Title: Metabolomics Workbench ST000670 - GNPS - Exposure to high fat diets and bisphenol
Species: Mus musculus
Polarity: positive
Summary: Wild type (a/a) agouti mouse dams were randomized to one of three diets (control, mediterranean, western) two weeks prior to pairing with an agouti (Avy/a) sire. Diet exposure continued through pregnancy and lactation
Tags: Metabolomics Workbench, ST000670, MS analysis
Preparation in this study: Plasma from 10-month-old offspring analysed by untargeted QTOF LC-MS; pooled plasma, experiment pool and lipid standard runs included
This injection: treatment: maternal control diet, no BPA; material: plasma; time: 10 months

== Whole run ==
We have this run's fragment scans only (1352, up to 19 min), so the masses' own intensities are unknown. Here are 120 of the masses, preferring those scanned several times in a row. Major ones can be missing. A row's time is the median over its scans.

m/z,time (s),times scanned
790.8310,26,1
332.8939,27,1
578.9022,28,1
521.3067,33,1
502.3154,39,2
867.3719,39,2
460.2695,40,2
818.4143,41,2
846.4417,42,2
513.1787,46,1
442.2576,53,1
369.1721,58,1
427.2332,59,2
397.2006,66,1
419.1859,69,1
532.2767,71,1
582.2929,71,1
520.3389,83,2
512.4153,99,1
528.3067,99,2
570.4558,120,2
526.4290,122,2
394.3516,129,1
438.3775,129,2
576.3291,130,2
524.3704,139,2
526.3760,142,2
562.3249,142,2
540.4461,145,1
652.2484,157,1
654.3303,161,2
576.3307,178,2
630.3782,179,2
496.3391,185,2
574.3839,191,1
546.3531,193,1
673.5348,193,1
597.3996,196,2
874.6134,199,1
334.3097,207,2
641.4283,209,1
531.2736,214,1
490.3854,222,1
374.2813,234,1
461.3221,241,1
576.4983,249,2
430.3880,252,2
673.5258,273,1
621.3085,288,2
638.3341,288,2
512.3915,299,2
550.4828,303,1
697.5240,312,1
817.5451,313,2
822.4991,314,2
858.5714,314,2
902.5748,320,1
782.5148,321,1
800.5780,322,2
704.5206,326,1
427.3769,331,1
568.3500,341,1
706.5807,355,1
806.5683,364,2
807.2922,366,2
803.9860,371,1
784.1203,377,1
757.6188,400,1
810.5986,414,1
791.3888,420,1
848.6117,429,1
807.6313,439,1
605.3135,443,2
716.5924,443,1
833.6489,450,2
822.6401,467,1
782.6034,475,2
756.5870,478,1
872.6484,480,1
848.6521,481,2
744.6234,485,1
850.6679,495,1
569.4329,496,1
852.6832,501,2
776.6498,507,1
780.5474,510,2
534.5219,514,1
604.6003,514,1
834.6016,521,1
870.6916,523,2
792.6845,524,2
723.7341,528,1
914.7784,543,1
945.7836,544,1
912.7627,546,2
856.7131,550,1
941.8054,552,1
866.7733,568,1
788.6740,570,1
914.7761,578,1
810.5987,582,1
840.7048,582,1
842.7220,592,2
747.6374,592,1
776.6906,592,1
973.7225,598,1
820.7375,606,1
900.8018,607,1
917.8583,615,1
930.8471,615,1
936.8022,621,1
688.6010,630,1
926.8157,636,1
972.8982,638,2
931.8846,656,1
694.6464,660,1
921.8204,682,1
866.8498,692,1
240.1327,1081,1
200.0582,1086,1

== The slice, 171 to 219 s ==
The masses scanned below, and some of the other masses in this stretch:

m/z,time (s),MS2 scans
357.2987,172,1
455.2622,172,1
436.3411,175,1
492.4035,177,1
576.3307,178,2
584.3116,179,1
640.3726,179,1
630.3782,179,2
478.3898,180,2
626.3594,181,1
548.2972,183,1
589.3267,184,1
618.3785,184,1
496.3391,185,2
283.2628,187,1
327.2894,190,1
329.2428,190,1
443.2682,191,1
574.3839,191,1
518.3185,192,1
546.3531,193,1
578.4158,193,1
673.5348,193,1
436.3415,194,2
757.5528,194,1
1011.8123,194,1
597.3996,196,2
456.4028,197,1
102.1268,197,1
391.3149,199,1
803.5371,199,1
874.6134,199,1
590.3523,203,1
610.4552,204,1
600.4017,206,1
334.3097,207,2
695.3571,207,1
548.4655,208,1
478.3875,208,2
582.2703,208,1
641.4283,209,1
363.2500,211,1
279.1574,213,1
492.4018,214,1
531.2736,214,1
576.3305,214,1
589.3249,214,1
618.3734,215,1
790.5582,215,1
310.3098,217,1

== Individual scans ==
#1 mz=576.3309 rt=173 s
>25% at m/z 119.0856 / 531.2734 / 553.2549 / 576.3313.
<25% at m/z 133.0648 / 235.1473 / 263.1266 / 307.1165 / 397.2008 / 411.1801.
Neutral losses: C2H7N to 531.2734. Low-mass fragments fit 119.0856 C9H11+.

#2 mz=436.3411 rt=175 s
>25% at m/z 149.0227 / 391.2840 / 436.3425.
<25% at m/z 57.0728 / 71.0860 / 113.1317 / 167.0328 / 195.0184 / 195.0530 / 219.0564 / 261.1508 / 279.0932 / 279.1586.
Likely formula C26H42O4 ([M+NH4]+, ion C26H46NO4+). Confidence 0.94. Likely class: Benzene and substituted derivatives.
Fragment ions: m/z 436.3425 C26H46NO4+ precursor; m/z 391.2840 C24H39O4+ (loss of C2H7N); m/z 279.1586 C16H23O4+; m/z 149.0227 C8H5O3+; m/z 113.1317 C8H17+

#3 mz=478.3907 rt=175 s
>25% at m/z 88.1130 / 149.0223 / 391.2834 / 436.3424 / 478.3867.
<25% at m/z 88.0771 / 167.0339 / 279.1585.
Tentative composition C29H52NO4+. Confidence 0.83.
Fragment ions: m/z 478.3867 C29H52NO4+ precursor; m/z 436.3424 C26H46NO4+ (loss of C3H6); m/z 391.2834 C24H39O4+ (loss of C5H13N); m/z 279.1585 C16H23O4+; m/z 167.0339 C8H7O4+; m/z 88.1130 C5H14N+

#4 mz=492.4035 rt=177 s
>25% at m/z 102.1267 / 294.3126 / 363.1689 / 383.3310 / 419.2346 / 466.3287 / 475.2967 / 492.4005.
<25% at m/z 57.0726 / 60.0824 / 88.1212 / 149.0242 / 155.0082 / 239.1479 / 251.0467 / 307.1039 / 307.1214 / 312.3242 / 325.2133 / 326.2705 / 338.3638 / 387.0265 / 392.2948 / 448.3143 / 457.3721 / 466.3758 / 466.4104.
Tentative composition C30H54NO4+. The call may need more than this one scan. Some main peaks are unassigned, so the spectrum may be mixed.

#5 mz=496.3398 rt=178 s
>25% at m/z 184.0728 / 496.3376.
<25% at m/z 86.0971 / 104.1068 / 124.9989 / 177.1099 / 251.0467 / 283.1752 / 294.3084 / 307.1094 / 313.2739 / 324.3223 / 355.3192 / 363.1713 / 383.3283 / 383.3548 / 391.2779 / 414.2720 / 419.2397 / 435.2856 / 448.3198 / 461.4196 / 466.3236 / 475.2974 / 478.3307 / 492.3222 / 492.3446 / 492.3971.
Ion formula C24H51NO7P+; adduct and structure open. Confidence 1.00. Likely class: Glycerophospholipids.
Fragment ions: m/z 496.3376 C24H51NO7P+ precursor; m/z 478.3307 C24H49NO6P+ (loss of H2O); m/z 355.3192 C22H43O3+; m/z 313.2739 C19H37O3+; m/z 184.0728 C5H15NO4P+; m/z 124.9989 C2H6O4P+; m/z 104.1068 C5H14NO+; m/z 86.0971 C5H12N+

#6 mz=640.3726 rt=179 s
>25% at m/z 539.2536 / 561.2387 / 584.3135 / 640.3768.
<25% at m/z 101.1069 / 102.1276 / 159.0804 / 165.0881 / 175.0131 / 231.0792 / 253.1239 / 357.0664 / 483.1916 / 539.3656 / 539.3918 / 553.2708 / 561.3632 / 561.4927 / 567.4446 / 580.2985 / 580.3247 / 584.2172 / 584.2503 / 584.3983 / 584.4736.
Neutral losses: C4H8 to 584.3135. Low-mass fragments fit 102.1276 C6H16N+.

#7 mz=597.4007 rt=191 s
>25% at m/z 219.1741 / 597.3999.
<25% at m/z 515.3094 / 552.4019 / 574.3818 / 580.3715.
Tentative composition C34H53N4O5+. Confidence 0.59.
Fragment ions: m/z 597.3999 C34H53N4O5+ precursor; m/z 580.3715 C34H50N3O5+ (loss of NH3); m/z 219.1741 C15H23O+
Chance of each structure for C34H49N3O5 [M+NH4]+: Cn1c(=O)n(Cc2cc(C(C)(C)C)c(O)c(C(C)(C)C)c2)c(=O)n(Cc2cc(C(C)(C)C)c(O)c(C(C)(C)C)c2)c1=O, p=0.50; other, p=0.50

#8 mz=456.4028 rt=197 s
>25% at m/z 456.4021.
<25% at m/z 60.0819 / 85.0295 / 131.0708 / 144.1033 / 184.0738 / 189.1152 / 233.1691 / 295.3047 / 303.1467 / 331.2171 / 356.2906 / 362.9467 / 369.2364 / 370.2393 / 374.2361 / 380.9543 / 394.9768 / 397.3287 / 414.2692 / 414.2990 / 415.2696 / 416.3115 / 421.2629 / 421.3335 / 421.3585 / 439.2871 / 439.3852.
Tentative composition C27H54NO4+.

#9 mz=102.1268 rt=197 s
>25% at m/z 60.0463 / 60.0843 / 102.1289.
Tentative composition C6H16N+. Some main peaks are unassigned, so the spectrum may be mixed.

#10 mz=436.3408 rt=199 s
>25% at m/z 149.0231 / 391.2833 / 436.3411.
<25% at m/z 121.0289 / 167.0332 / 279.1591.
Likely formula C26H42O4 ([M+NH4]+, ion C26H46NO4+). Confidence 0.85. Likely class: Benzene and substituted derivatives. This scan alone may not settle the call.
Fragment ions: m/z 436.3411 C26H46NO4+ precursor; m/z 391.2833 C24H39O4+ (loss of C2H7N); m/z 279.1591 C16H23O4+; m/z 167.0332 C8H7O4+; m/z 149.0231 C8H5O3+

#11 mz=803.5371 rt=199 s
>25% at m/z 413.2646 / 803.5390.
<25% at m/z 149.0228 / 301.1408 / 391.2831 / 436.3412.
Tentative composition C48H76NaO8+. Confidence 0.87.
Fragment ions: m/z 803.5390 C48H76NaO8+ precursor; m/z 413.2646 C24H38NaO4+; m/z 149.0228 C8H5O3+

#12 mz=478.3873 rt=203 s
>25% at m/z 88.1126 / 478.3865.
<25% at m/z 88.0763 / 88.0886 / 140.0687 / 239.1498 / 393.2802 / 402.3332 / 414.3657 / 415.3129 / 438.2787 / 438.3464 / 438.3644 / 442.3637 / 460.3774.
Tentative composition C29H52NO4+. This scan alone may not settle the call. Confidence 0.72.
Fragment ions: m/z 478.3865 C29H52NO4+ precursor; m/z 460.3774 C29H50NO3+ (loss of H2O); m/z 88.1126 C5H14N+; m/z 88.0763 C4H10NO+

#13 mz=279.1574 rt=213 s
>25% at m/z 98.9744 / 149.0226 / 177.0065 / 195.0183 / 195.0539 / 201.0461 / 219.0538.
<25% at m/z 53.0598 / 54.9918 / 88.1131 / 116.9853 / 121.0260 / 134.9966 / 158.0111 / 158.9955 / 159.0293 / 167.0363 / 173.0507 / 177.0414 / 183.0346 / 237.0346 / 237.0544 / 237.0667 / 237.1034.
Ion formula C16H23O4+; adduct and structure open. This scan alone may not settle the call. Some main peaks are unassigned, so the spectrum may be mixed.

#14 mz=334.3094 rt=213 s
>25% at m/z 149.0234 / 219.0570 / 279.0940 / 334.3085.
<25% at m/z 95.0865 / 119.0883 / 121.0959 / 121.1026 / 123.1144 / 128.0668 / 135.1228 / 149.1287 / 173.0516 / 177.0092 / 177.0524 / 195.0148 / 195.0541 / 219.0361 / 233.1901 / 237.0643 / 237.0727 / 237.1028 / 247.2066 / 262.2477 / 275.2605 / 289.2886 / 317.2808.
Tentative composition C22H40NO+. This scan alone may not settle the call. Some main peaks are unassigned, so the spectrum may be mixed.

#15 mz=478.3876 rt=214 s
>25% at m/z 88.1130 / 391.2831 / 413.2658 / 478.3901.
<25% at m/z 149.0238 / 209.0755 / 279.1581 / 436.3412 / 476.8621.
Tentative composition C29H52NO4+. This scan alone may not settle the call. Confidence 0.72.
Fragment ions: m/z 478.3901 C29H52NO4+ precursor; m/z 436.3412 C26H46NO4+ (loss of C3H6); m/z 391.2831 C24H39O4+ (loss of C5H13N); m/z 279.1581 C16H23O4+; m/z 149.0238 C8H5O3+; m/z 88.1130 C5H14N+

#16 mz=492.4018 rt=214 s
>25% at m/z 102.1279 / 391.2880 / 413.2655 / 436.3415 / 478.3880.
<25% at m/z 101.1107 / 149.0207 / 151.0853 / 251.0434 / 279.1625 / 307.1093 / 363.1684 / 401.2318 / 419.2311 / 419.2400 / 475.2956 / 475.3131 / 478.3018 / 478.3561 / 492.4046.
Tentative composition C30H54NO4+. This scan alone may not settle the call. Confidence 0.78.
Fragment ions: m/z 492.4046 C30H54NO4+ precursor; m/z 478.3880 C29H52NO4+ (loss of CH2); m/z 436.3415 C26H46NO4+ (loss of C4H8); m/z 102.1279 C6H16N+

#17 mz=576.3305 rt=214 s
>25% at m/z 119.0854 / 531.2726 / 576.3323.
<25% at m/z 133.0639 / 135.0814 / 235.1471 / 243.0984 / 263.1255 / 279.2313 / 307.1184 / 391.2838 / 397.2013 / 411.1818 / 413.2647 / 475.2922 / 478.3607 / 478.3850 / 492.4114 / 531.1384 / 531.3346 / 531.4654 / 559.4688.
Neutral losses: C2H7N to 531.2726. Low-mass fragments fit 119.0854 C9H11+.

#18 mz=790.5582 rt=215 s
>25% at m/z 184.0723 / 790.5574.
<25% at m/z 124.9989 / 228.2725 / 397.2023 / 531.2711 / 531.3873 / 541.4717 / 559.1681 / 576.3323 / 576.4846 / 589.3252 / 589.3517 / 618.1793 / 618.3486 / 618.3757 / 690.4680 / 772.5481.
Likely formula C42H80NO10P ([M+H]+, ion C42H81NO10P+). Confidence 0.75. Likely class: Glycerophospholipids.
Fragment ions: m/z 790.5574 C42H81NO10P+ precursor; m/z 772.5481 C42H79NO9P+ (loss of H2O); m/z 690.4680 C36H69NO9P+; m/z 618.3757 C31H57NO9P+; m/z 576.3323 C28H51NO9P+; m/z 397.2023 C24H29O5+; m/z 184.0723 C5H15NO4P+

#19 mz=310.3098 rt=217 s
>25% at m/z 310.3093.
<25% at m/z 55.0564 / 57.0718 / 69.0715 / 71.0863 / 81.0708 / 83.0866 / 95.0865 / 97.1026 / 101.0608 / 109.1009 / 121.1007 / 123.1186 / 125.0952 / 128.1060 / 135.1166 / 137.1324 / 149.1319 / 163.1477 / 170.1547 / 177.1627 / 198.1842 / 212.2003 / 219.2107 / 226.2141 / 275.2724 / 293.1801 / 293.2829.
Ion formula C20H40NO+; adduct and structure open. Confidence 1.00.
Fragment ions: m/z 310.3093 C20H40NO+ precursor; m/z 293.2829 C20H37O+ (loss of NH3); m/z 275.2724 C20H35+ (loss of H2O + NH3); m/z 212.2003 C13H26NO+ (loss of C7H14); m/z 198.1842 C12H24NO+; m/z 170.1547 C10H20NO+; m/z 163.1477 C12H19+; m/z 149.1319 C11H17+; m/z 137.1324 C10H17+; m/z 135.1166 C10H15+; m/z 125.0952 C8H13O+; m/z 121.1007 C9H13+; m/z 109.1009 C8H13+; m/z 95.0865 C7H11+; m/z 81.0708 C6H9+; m/z 71.0863 C5H11+

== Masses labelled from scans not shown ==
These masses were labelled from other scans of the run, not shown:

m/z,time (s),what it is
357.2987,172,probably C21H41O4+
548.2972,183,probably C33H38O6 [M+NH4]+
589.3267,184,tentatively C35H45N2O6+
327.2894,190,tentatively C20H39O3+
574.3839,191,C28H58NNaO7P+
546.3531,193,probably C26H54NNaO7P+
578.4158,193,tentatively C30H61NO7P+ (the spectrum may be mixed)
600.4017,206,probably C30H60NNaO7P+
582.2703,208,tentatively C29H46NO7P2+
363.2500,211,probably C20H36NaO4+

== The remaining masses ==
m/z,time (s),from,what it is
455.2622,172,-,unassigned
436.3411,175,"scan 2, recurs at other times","probably C26H42O4 [M+NH4]+ (perhaps background, or a peak's tail)"
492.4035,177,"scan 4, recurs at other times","tentatively C30H54NO4+ (the spectrum may be mixed) (perhaps background, or a peak's tail)"
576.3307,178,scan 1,unassigned
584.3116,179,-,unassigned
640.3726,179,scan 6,unassigned
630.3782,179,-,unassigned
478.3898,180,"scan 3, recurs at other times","tentatively C29H52NO4+ (perhaps background, or a peak's tail)"
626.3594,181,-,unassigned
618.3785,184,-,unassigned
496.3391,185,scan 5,C24H51NO7P+
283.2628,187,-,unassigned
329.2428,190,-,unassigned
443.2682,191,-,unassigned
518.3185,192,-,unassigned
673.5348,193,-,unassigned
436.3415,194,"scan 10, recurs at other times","probably C26H42O4 [M+NH4]+ (perhaps background, or a peak's tail)"
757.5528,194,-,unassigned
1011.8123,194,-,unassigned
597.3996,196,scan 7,tentatively C34H53N4O5+
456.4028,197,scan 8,tentatively C27H54NO4+
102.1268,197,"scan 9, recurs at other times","tentatively C6H16N+ (the spectrum may be mixed) (perhaps background, or a peak's tail)"
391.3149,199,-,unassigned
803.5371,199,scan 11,tentatively C48H76NaO8+
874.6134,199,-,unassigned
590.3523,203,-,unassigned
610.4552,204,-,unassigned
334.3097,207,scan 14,tentatively C22H40NO+ (the spectrum may be mixed)
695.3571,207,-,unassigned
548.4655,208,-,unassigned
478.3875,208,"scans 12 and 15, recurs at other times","tentatively C29H52NO4+ (perhaps background, or a peak's tail)"
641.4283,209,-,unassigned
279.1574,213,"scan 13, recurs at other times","probably C16H23O4+ (the spectrum may be mixed) (perhaps background, or a peak's tail)"
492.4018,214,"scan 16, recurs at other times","tentatively C30H54NO4+ (perhaps background, or a peak's tail)"
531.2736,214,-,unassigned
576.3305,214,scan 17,unassigned
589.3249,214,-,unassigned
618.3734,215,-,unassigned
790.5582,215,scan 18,probably C42H80NO10P [M+H]+
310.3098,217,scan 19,C20H40NO+